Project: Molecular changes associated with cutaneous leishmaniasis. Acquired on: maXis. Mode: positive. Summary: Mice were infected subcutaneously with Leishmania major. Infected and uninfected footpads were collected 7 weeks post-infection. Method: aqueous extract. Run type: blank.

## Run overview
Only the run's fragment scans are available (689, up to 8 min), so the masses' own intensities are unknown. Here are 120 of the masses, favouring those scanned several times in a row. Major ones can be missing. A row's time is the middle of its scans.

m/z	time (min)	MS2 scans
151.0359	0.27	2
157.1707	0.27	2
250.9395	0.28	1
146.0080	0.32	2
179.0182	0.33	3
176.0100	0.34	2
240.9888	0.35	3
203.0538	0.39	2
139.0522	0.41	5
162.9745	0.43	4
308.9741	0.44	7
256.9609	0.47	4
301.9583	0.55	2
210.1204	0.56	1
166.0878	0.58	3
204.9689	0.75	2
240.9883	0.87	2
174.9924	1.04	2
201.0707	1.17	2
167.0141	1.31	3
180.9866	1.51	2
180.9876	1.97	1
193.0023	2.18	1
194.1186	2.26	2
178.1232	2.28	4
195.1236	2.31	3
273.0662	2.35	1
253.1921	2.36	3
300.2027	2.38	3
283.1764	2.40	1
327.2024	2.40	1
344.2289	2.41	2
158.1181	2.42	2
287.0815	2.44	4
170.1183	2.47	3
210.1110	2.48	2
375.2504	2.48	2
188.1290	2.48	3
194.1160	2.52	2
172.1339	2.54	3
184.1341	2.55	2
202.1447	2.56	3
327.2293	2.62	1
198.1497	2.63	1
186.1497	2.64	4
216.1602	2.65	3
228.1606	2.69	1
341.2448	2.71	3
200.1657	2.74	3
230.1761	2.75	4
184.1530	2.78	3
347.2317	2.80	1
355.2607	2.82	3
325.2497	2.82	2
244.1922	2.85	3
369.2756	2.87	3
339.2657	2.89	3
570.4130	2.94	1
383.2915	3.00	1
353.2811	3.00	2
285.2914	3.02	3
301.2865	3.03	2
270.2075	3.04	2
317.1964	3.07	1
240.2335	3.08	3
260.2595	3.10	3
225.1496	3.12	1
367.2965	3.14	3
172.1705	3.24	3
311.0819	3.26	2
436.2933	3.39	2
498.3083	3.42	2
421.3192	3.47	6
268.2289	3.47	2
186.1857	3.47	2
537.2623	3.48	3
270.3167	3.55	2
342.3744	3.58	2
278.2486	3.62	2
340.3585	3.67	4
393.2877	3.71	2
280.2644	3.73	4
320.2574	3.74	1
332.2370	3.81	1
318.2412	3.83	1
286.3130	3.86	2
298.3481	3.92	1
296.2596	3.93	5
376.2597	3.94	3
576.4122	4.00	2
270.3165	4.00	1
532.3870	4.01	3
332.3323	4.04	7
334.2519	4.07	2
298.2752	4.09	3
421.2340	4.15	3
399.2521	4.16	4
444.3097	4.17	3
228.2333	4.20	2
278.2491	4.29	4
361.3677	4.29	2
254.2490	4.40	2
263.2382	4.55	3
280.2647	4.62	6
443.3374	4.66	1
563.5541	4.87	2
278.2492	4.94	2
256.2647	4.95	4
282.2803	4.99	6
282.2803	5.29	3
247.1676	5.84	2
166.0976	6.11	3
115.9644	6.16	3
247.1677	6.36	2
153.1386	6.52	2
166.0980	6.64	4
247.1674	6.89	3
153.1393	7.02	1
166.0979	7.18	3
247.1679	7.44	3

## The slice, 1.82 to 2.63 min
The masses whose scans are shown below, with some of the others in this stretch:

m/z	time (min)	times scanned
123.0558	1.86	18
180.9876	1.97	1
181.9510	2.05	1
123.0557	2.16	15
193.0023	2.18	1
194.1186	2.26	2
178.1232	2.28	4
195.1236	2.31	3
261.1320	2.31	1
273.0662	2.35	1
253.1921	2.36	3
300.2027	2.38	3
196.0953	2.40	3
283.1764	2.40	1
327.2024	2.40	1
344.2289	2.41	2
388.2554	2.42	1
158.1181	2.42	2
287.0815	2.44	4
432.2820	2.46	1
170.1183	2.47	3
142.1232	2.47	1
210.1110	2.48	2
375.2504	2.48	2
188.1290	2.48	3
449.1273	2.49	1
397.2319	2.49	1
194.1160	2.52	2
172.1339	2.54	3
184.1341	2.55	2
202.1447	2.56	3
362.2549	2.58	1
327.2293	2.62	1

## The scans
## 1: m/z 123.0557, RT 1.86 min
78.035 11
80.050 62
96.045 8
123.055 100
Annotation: Likely Nicotinamide, NC(=O)c1cccnc1 (C6H6N2O, [M+H]+). (p = 0.89).
Possible structures for C6H6N2O [M+H]+ (probability): Nicotinamide, NC(=O)c1cccnc1, p=0.89; not listed, p=0.11
Fragment ions: 78.035 = C5H4N+; 80.050 = C5H6N+; 96.045 = C5H6NO+; 123.055 = C6H7N2O+ precursor

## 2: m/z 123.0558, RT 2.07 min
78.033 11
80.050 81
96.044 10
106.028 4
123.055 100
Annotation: Likely Nicotinamide, NC(=O)c1cccnc1 (C6H6N2O, [M+H]+). (p = 0.90).
Possible structures for C6H6N2O [M+H]+ (probability): Nicotinamide, NC(=O)c1cccnc1, p=0.90; not listed, p=0.10
Fragment ions: 78.033 = C5H4N+; 80.050 = C5H6N+; 96.044 = C5H6NO+; 106.028 = C6H4NO+; 123.055 = C6H7N2O+ precursor

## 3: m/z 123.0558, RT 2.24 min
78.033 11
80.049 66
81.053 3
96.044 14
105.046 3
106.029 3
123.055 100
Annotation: Best structure, with high confidence: Nicotinamide, NC(=O)c1cccnc1 (C6H6N2O, [M+H]+). (p = 0.91).
Possible structures for C6H6N2O [M+H]+ (probability): Nicotinamide, NC(=O)c1cccnc1, p=0.91; not listed, p=0.09
Fragment ions: 78.033 = C5H4N+; 80.049 = C5H6N+; 96.044 = C5H6NO+; 106.029 = C6H4NO+; 123.055 = C6H7N2O+ precursor

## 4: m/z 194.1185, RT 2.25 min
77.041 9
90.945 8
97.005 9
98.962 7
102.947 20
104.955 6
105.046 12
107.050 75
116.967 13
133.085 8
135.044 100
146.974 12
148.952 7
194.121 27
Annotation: Composition C11H16NO2+; not identified further. A better scan would help confirm this. (p = 0.96).
Fragment ions: 107.050 = C7H7O+; 135.044 = C8H7O2+

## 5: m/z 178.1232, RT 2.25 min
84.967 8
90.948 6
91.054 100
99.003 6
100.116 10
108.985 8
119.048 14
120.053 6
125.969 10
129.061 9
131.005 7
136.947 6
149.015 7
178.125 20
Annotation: Composition C11H16NO+; not identified further. (p = 0.96).
Fragment ions: 91.054 = C7H7+; 119.048 = C8H7O+

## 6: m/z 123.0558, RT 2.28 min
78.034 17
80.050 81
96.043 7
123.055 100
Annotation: Best structure, with high confidence: Nicotinamide, NC(=O)c1cccnc1 (C6H6N2O, [M+H]+). (p = 0.90).
Possible structures for C6H6N2O [M+H]+ (probability): Nicotinamide, NC(=O)c1cccnc1, p=0.90; not listed, p=0.10
Fragment ions: 78.034 = C5H4N+; 80.050 = C5H6N+; 96.043 = C5H6NO+; 123.055 = C6H7N2O+ precursor

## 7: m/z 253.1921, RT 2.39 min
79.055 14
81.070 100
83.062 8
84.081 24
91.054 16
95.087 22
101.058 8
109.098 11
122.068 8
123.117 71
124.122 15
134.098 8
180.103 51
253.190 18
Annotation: C14H25N2O2+; most likely C14H24N2O2 as [M+H]+. No structure assigned. (p = 0.79).
Possible structures for C14H24N2O2 [M+H]+ (probability): CC1CC(=O)N(C2CC(C)(C)NC(C)(C)C2)C1=O, p=0.24; 1-(2,2,6,6-tetramethylpiperidin-4-yl)piperidine-2,6-dione, CC1(C)CC(N2C(=O)CCCC2=O)CC(C)(C)N1, p=0.20; not listed, p=0.56
Fragment ions: 79.055 = C6H7+; 81.070 = C6H9+; 83.062 = C4H7N2+; 84.081 = C5H10N+; 91.054 = C7H7+; 95.087 = C7H11+; 101.058 = C5H9O2+; 123.117 = C9H15+; 134.098 = C9H12N+; 180.103 = C10H14NO2+; 253.190 = C14H25N2O2+ precursor

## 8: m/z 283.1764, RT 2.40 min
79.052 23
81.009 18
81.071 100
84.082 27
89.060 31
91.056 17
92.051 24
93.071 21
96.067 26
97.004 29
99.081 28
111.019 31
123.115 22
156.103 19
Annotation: Low-mass fragments fit 93.071 C7H9+, 89.060 C4H9O2+, 84.082 C5H10N+, 81.071 C6H9+. Possible markers: 89.060 (polyethylene glycol unit), 84.082 (lysine or pipecolate immonium). Tentative formulas, best first: C13H23N4O3+, score 0.18.

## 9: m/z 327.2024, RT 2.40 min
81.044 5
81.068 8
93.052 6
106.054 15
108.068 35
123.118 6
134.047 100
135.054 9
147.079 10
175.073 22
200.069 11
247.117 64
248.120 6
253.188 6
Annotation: Ion formula probably C14H31O8+. Another ion of the same compound would help confirm this. Much of the strong signal is not assigned to this ion.

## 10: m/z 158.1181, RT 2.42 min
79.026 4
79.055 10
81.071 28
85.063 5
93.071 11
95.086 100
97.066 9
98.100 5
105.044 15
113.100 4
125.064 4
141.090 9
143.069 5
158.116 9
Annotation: Composition C8H16NO2+; not identified further. (p = 1.00).
Fragment ions: 79.055 = C6H7+; 81.071 = C6H9+; 85.063 = C5H9O+; 93.071 = C7H9+; 95.086 = C7H11+; 97.066 = C6H9O+; 141.090 = C8H13O2+

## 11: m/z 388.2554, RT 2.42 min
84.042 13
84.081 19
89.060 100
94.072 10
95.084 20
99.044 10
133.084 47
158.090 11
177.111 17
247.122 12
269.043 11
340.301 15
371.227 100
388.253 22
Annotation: Tentatively Octaethylene glycol, OCCOCCOCCOCCOCCOCCOCCOCCO (C16H34O9, [M+NH4]+). (p = 0.52).
Possible structures for C16H34O9 [M+NH4]+ (probability): Octaethylene glycol, OCCOCCOCCOCCOCCOCCOCCOCCO, p=0.52; not listed, p=0.48
Fragment ions: 89.060 = C4H9O2+; 95.084 = C7H11+; 99.044 = C5H7O2+; 177.111 = C8H17O4+; 371.227 = C16H35O9+; 388.253 = C16H38NO9+ precursor

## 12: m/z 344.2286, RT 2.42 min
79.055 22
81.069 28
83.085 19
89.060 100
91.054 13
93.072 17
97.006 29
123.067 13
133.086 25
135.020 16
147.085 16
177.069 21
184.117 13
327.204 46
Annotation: Tentatively heptaethylene glycol, OCCOCCOCCOCCOCCOCCOCCO (C14H30O8, [M+NH4]+). A better scan would help confirm this. (p = 0.56).
Possible structures for C14H30O8 [M+NH4]+ (probability): heptaethylene glycol, OCCOCCOCCOCCOCCOCCOCCO, p=0.56; not listed, p=0.44
Fragment ions: 79.055 = C6H7+; 81.069 = C6H9+; 83.085 = C6H11+; 89.060 = C4H9O2+; 91.054 = C7H7+; 93.072 = C7H9+; 133.086 = C6H13O3+; 327.204 = C14H31O8+

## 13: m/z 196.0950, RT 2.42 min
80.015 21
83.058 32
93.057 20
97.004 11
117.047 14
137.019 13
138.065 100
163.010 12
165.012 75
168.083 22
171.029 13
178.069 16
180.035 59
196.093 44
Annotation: Composition C8H15NNaO3+; not identified further. Another ion of the same compound would help confirm this.

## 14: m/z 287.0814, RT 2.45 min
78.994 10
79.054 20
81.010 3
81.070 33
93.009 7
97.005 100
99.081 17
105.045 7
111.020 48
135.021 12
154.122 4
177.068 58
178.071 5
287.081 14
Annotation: C9H21O6P2+; most likely C9H20O6P2 as [M+H]+. No structure assigned. (p = 0.75).
Possible structures for C9H20O6P2 [M+H]+ (probability): CCC1(COP(C)(=O)OC)COP(C)(=O)OC1, p=0.41; COP1(=O)OC(C)(P(=O)(OC)OC)CC1(C)C, p=0.03; not listed, p=0.56
Fragment ions: 79.054 = C6H7+; 81.070 = C6H9+; 97.005 = CH6O3P+; 99.081 = C6H11O+; 111.020 = C2H8O3P+; 135.021 = C4H8O3P+; 177.068 = C7H14O3P+; 287.081 = C9H21O6P2+ precursor

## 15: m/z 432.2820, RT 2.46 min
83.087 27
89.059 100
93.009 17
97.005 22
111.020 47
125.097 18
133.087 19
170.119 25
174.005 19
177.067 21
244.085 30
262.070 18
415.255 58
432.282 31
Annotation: Composition C18H42NO10+; not identified further. A better scan would help confirm this. (p = 0.93).
Fragment ions: 83.087 = C6H11+; 89.059 = C4H9O2+; 125.097 = C8H13O+; 133.087 = C6H13O3+; 170.119 = C9H16NO2+; 415.255 = C18H39O10+; 432.282 = C18H42NO10+ precursor

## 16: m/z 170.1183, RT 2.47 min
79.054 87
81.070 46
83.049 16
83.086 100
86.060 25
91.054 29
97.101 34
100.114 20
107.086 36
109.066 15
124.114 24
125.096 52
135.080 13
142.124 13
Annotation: Composition C9H16NO2+; not identified further. (p = 1.00).
Fragment ions: 79.054 = C6H7+; 81.070 = C6H9+; 83.049 = C5H7O+; 83.086 = C6H11+; 86.060 = C4H8NO+; 91.054 = C7H7+; 97.101 = C7H13+; 107.086 = C8H11+; 109.066 = C7H9O+; 124.114 = C8H14N+; 125.096 = C8H13O+; 135.080 = C9H11O+; 142.124 = C8H16NO+

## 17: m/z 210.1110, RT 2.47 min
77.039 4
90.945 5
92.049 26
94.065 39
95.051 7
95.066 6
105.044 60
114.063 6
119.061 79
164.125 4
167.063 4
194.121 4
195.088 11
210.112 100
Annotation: Composition C9H17NNaO3+; not identified further. Another ion of the same compound would help confirm this.

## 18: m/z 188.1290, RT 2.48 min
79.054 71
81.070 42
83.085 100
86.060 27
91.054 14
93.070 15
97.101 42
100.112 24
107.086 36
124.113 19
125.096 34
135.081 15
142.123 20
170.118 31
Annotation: C9H18NO3+; most likely C9H17NO3 as [M+H]+. No structure assigned. (p = 0.97).
Possible structures for C9H17NO3 [M+H]+ (probability): 9-amino-9-oxononanoic acid, NC(=O)CCCCCCCC(=O)O, p=0.20; not listed, p=0.80
Fragment ions: 79.054 = C6H7+; 81.070 = C6H9+; 83.085 = C6H11+; 86.060 = C4H8NO+; 91.054 = C7H7+; 93.070 = C7H9+; 97.101 = C7H13+; 100.112 = C6H14N+; 107.086 = C8H11+; 124.113 = C8H14N+; 125.096 = C8H13O+; 135.081 = C9H11O+; 142.123 = C8H16NO+; 170.118 = C9H16NO2+

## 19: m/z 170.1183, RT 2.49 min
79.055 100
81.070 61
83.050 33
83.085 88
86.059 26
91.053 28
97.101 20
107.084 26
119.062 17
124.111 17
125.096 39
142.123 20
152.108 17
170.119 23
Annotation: Elutes with scan 18, and the two masses fit one molecule, C9H17NO3, as [M+H]+ there and [M+H-H2O]+ here. So this ion is probably C9H16NO2+.
Possible structures for C9H17NO3 [M+H-H2O]+ (probability): 9-amino-9-oxononanoic acid, NC(=O)CCCCCCCC(=O)O, p=0.10; not listed, p=0.90
Fragment ions: 79.055 = C6H7+; 81.070 = C6H9+; 83.050 = C5H7O+; 83.085 = C6H11+; 86.059 = C4H8NO+; 91.053 = C7H7+; 97.101 = C7H13+; 124.111 = C8H14N+; 125.096 = C8H13O+; 142.123 = C8H16NO+; 152.108 = C9H14NO+; 170.119 = C9H16NO2+ precursor

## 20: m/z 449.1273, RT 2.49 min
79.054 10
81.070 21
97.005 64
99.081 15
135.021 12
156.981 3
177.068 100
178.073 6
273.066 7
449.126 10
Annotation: Tentatively CCC1(COP(C)(=O)OCC2(CC)COP(C)(=O)OC2)COP(C)(=O)OC1 (C15H31O9P3, [M+H]+). (p = 0.66). Likely class: Organic phosphonic acids and derivatives.
Possible structures for C15H31O9P3 [M+H]+ (probability): CCC1(COP(C)(=O)OCC2(CC)COP(C)(=O)OC2)COP(C)(=O)OC1, p=0.66; not listed, p=0.34
Fragment ions: 79.054 = C6H7+; 81.070 = C6H9+; 97.005 = CH6O3P+; 99.081 = C6H11O+; 135.021 = C4H8O3P+; 177.068 = C7H14O3P+; 273.066 = C8H19O6P2+; 449.126 = C15H32O9P3+ precursor

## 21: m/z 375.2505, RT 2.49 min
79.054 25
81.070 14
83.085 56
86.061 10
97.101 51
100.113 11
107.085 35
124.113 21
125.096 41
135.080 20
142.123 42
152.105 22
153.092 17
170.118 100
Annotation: Elutes with scan 18, and the two masses fit one molecule, C9H17NO3, as [M+H]+ there and [2M+H]+ here. The ion is then C18H35N2O6+.
Fragment ions: 79.054 = C6H7+; 81.070 = C6H9+; 83.085 = C6H11+; 86.061 = C4H8NO+; 97.101 = C7H13+; 100.113 = C6H14N+; 107.085 = C8H11+; 124.113 = C8H14N+; 125.096 = C8H13O+; 135.080 = C9H11O+; 142.123 = C8H16NO+; 152.105 = C9H14NO+; 153.092 = C9H13O2+; 170.118 = C9H16NO2+

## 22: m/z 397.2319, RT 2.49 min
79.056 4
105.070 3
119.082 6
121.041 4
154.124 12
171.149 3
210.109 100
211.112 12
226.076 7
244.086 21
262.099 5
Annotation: Appears at about the same time as scan 18, and the two masses fit one molecule, C9H17NO3, as [M+H]+ there and [2M+Na]+ here. The ion is then C18H34N2NaO6+.
Fragment ions: 79.056 = C6H7+; 154.124 = C9H16NO+; 210.109 = C9H17NNaO3+

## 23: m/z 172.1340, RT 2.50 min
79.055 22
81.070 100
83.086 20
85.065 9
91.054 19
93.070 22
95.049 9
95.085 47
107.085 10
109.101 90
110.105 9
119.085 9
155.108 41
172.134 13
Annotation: C9H18NO2+; most likely C9H14O2 as [M+NH4]+. No structure assigned. A better scan would help confirm this. (p = 0.89).
Fragment ions: 79.055 = C6H7+; 81.070 = C6H9+; 83.086 = C6H11+; 85.065 = C5H9O+; 91.054 = C7H7+; 93.070 = C7H9+; 95.049 = C6H7O+; 95.085 = C7H11+; 107.085 = C8H11+; 109.101 = C8H13+; 119.085 = C9H11+; 155.108 = C9H15O2+; 172.134 = C9H18NO2+ precursor

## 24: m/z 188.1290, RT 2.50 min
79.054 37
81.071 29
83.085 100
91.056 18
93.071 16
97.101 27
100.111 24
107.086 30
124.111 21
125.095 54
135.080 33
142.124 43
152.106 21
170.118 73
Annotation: C9H18NO3+; most likely C9H17NO3 as [M+H]+. No structure assigned. (p = 0.94).
Possible structures for C9H17NO3 [M+H]+ (probability): 9-amino-9-oxononanoic acid, NC(=O)CCCCCCCC(=O)O, p=0.52; 8-amino-7-oxononanoic acid, CC(N)C(=O)CCCCCC(=O)O, p=0.07; 8-amino-2-methyl-8-oxooctanoic acid, CC(CCCCCC(N)=O)C(=O)O, p=0.05; not listed, p=0.36
Fragment ions: 79.054 = C6H7+; 81.071 = C6H9+; 83.085 = C6H11+; 91.056 = C7H7+; 93.071 = C7H9+; 97.101 = C7H13+; 100.111 = C6H14N+; 107.086 = C8H11+; 124.111 = C8H14N+; 125.095 = C8H13O+; 135.080 = C9H11O+; 142.124 = C8H16NO+; 152.106 = C9H14NO+; 170.118 = C9H16NO2+

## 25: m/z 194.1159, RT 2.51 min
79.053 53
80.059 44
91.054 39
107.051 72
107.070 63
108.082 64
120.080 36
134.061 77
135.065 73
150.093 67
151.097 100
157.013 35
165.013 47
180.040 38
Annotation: Ion formula probably C11H16NO2+. Another ion of the same compound would help confirm this.

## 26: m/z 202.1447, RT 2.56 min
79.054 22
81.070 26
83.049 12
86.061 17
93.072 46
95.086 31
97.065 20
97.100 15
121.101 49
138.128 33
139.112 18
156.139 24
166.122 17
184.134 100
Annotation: C10H20NO3+; most likely C10H19NO3 as [M+H]+. No structure assigned. (p = 0.98). Likely class: Fatty Acyls.
Possible structures for C10H19NO3 [M+H]+ (probability): 10-amino-10-oxodecanoic acid, NC(=O)CCCCCCCCC(=O)O, p=0.40; not listed, p=0.60
Fragment ions: 79.054 = C6H7+; 81.070 = C6H9+; 83.049 = C5H7O+; 86.061 = C4H8NO+; 93.072 = C7H9+; 95.086 = C7H11+; 97.065 = C6H9O+; 97.100 = C7H13+; 121.101 = C9H13+; 138.128 = C9H16N+; 139.112 = C9H15O+; 156.139 = C9H18NO+; 166.122 = C10H16NO+; 184.134 = C10H18NO2+

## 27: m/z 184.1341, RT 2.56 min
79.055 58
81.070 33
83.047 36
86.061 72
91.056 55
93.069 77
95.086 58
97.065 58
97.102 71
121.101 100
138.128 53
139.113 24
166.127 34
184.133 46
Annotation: Elutes with scan 26, and the two masses fit one molecule, C10H19NO3, as [M+H]+ there and [M+H-H2O]+ here. That would make the ion C10H18NO2+.
Possible structures (probability): azacycloundecane-2,11-dione, O=C1CCCCCCCCC(=O)N1 as [M+H]+, p=0.08; 10-amino-10-oxodecanoic acid, NC(=O)CCCCCCCCC(=O)O as [M+H-H2O]+, p=0.05; not listed, p=0.87
Fragment ions: 79.055 = C6H7+; 81.070 = C6H9+; 86.061 = C4H8NO+; 91.056 = C7H7+; 93.069 = C7H9+; 95.086 = C7H11+; 97.065 = C6H9O+; 97.102 = C7H13+; 121.101 = C9H13+; 138.128 = C9H16N+; 139.113 = C9H15O+; 184.133 = C10H18NO2+ precursor

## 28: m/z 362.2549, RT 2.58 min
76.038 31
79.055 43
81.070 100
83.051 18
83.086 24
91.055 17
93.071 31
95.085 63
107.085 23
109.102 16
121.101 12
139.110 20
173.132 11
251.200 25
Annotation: C18H36NO6+; most likely C18H35NO6 as [M+H]+. No structure assigned. (p = 0.93).
Possible structures for C18H35NO6 [M+H]+ (probability): O=C(O)CNC(=O)CCCCCCCC(O)C(O)CCCCCCO (in silico), p=0.12; not listed, p=0.88
Fragment ions: 76.038 = C2H6NO2+; 79.055 = C6H7+; 81.070 = C6H9+; 83.051 = C5H7O+; 83.086 = C6H11+; 91.055 = C7H7+; 93.071 = C7H9+; 95.085 = C7H11+; 107.085 = C8H11+; 109.102 = C8H13+; 121.101 = C9H13+; 173.132 = C13H17+; 251.200 = C16H27O2+

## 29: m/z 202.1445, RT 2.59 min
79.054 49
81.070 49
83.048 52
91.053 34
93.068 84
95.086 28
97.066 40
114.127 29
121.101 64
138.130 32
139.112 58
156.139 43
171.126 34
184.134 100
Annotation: C10H20NO3+; most likely C10H19NO3 as [M+H]+. No structure assigned. (p = 0.93). Likely class: Fatty Acyls. A better scan would help confirm this.
Possible structures for C10H19NO3 [M+H]+ (probability): 10-amino-10-oxodecanoic acid, NC(=O)CCCCCCCCC(=O)O, p=0.36; not listed, p=0.64
Fragment ions: 79.054 = C6H7+; 81.070 = C6H9+; 83.048 = C5H7O+; 91.053 = C7H7+; 93.068 = C7H9+; 95.086 = C7H11+; 97.066 = C6H9O+; 114.127 = C7H16N+; 121.101 = C9H13+; 139.112 = C9H15O+; 156.139 = C9H18NO+; 184.134 = C10H18NO2+

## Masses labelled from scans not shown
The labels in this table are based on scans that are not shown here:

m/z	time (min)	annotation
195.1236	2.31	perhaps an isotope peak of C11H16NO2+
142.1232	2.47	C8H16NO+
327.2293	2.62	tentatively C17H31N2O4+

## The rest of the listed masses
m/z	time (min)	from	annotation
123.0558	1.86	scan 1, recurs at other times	likely Nicotinamide, C6H6N2O [M+H]+ (perhaps background, or a peak's tail)
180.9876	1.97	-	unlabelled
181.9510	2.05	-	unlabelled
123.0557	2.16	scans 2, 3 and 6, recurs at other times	likely Nicotinamide, C6H6N2O [M+H]+ (perhaps background, or a peak's tail)
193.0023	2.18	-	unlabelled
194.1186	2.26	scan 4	probably C11H16NO2+
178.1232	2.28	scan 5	C11H16NO+
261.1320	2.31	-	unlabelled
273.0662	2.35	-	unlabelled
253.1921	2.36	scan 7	probably C14H24N2O2 [M+H]+
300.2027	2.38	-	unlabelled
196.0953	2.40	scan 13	probably C8H15NNaO3+
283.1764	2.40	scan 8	unlabelled
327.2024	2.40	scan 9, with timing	probably [M+H]+ of the molecule that gives 344.2289 (tentatively heptaethylene glycol), usually a lab contaminant
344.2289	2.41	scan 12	tentatively heptaethylene glycol, C14H30O8 [M+NH4]+, usually a lab contaminant
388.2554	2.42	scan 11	tentatively Octaethylene glycol, C16H34O9 [M+NH4]+, usually a lab contaminant
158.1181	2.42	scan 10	C8H16NO2+
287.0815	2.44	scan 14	probably C9H20O6P2 [M+H]+
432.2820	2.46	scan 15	probably C18H42NO10+
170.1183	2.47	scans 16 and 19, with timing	probably [M+H-H2O]+ of the molecule that gives 188.1290 (C9H17NO3)
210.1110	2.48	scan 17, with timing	probably [M+Na]+ of the molecule that gives 188.1290 (C9H17NO3)
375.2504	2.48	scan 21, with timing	probably [2M+H]+ of the molecule that gives 188.1290 (C9H17NO3)
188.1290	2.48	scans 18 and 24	probably C9H17NO3 [M+H]+
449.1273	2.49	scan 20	tentatively CCC1(COP(C)(=O)OCC2(CC)COP(C)(=O)OC2)COP(C)(=O)OC1, C15H31O9P3 [M+H]+, usually a lab contaminant
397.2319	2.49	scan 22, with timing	probably [2M+Na]+ of the molecule that gives 188.1290 (C9H17NO3)
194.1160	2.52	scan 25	tentatively C11H16NO2+
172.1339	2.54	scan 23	probably C9H14O2 [M+NH4]+
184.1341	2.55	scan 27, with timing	probably [M+H-H2O]+ of the molecule that gives 202.1447 (C10H19NO3)
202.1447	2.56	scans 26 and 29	probably C10H19NO3 [M+H]+
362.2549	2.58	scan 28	probably C18H35NO6 [M+H]+

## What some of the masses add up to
- At 2.41 min, 2 masses probably come from one molecule, tentatively heptaethylene glycol (C14H30O8), usually a lab contaminant: 344.2289 [M+NH4]+ and 327.2024 [M+H]+.
- At 2.48 min, 5 masses probably come from one molecule, C9H17NO3: 188.1290 [M+H]+, 210.1110 [M+Na]+, 170.1183 [M+H-H2O]+, 375.2504 [2M+H]+ and 397.2319 [2M+Na]+.
- At 2.56 min, 2 masses probably come from one molecule, C10H19NO3: 202.1447 [M+H]+ and 184.1341 [M+H-H2O]+.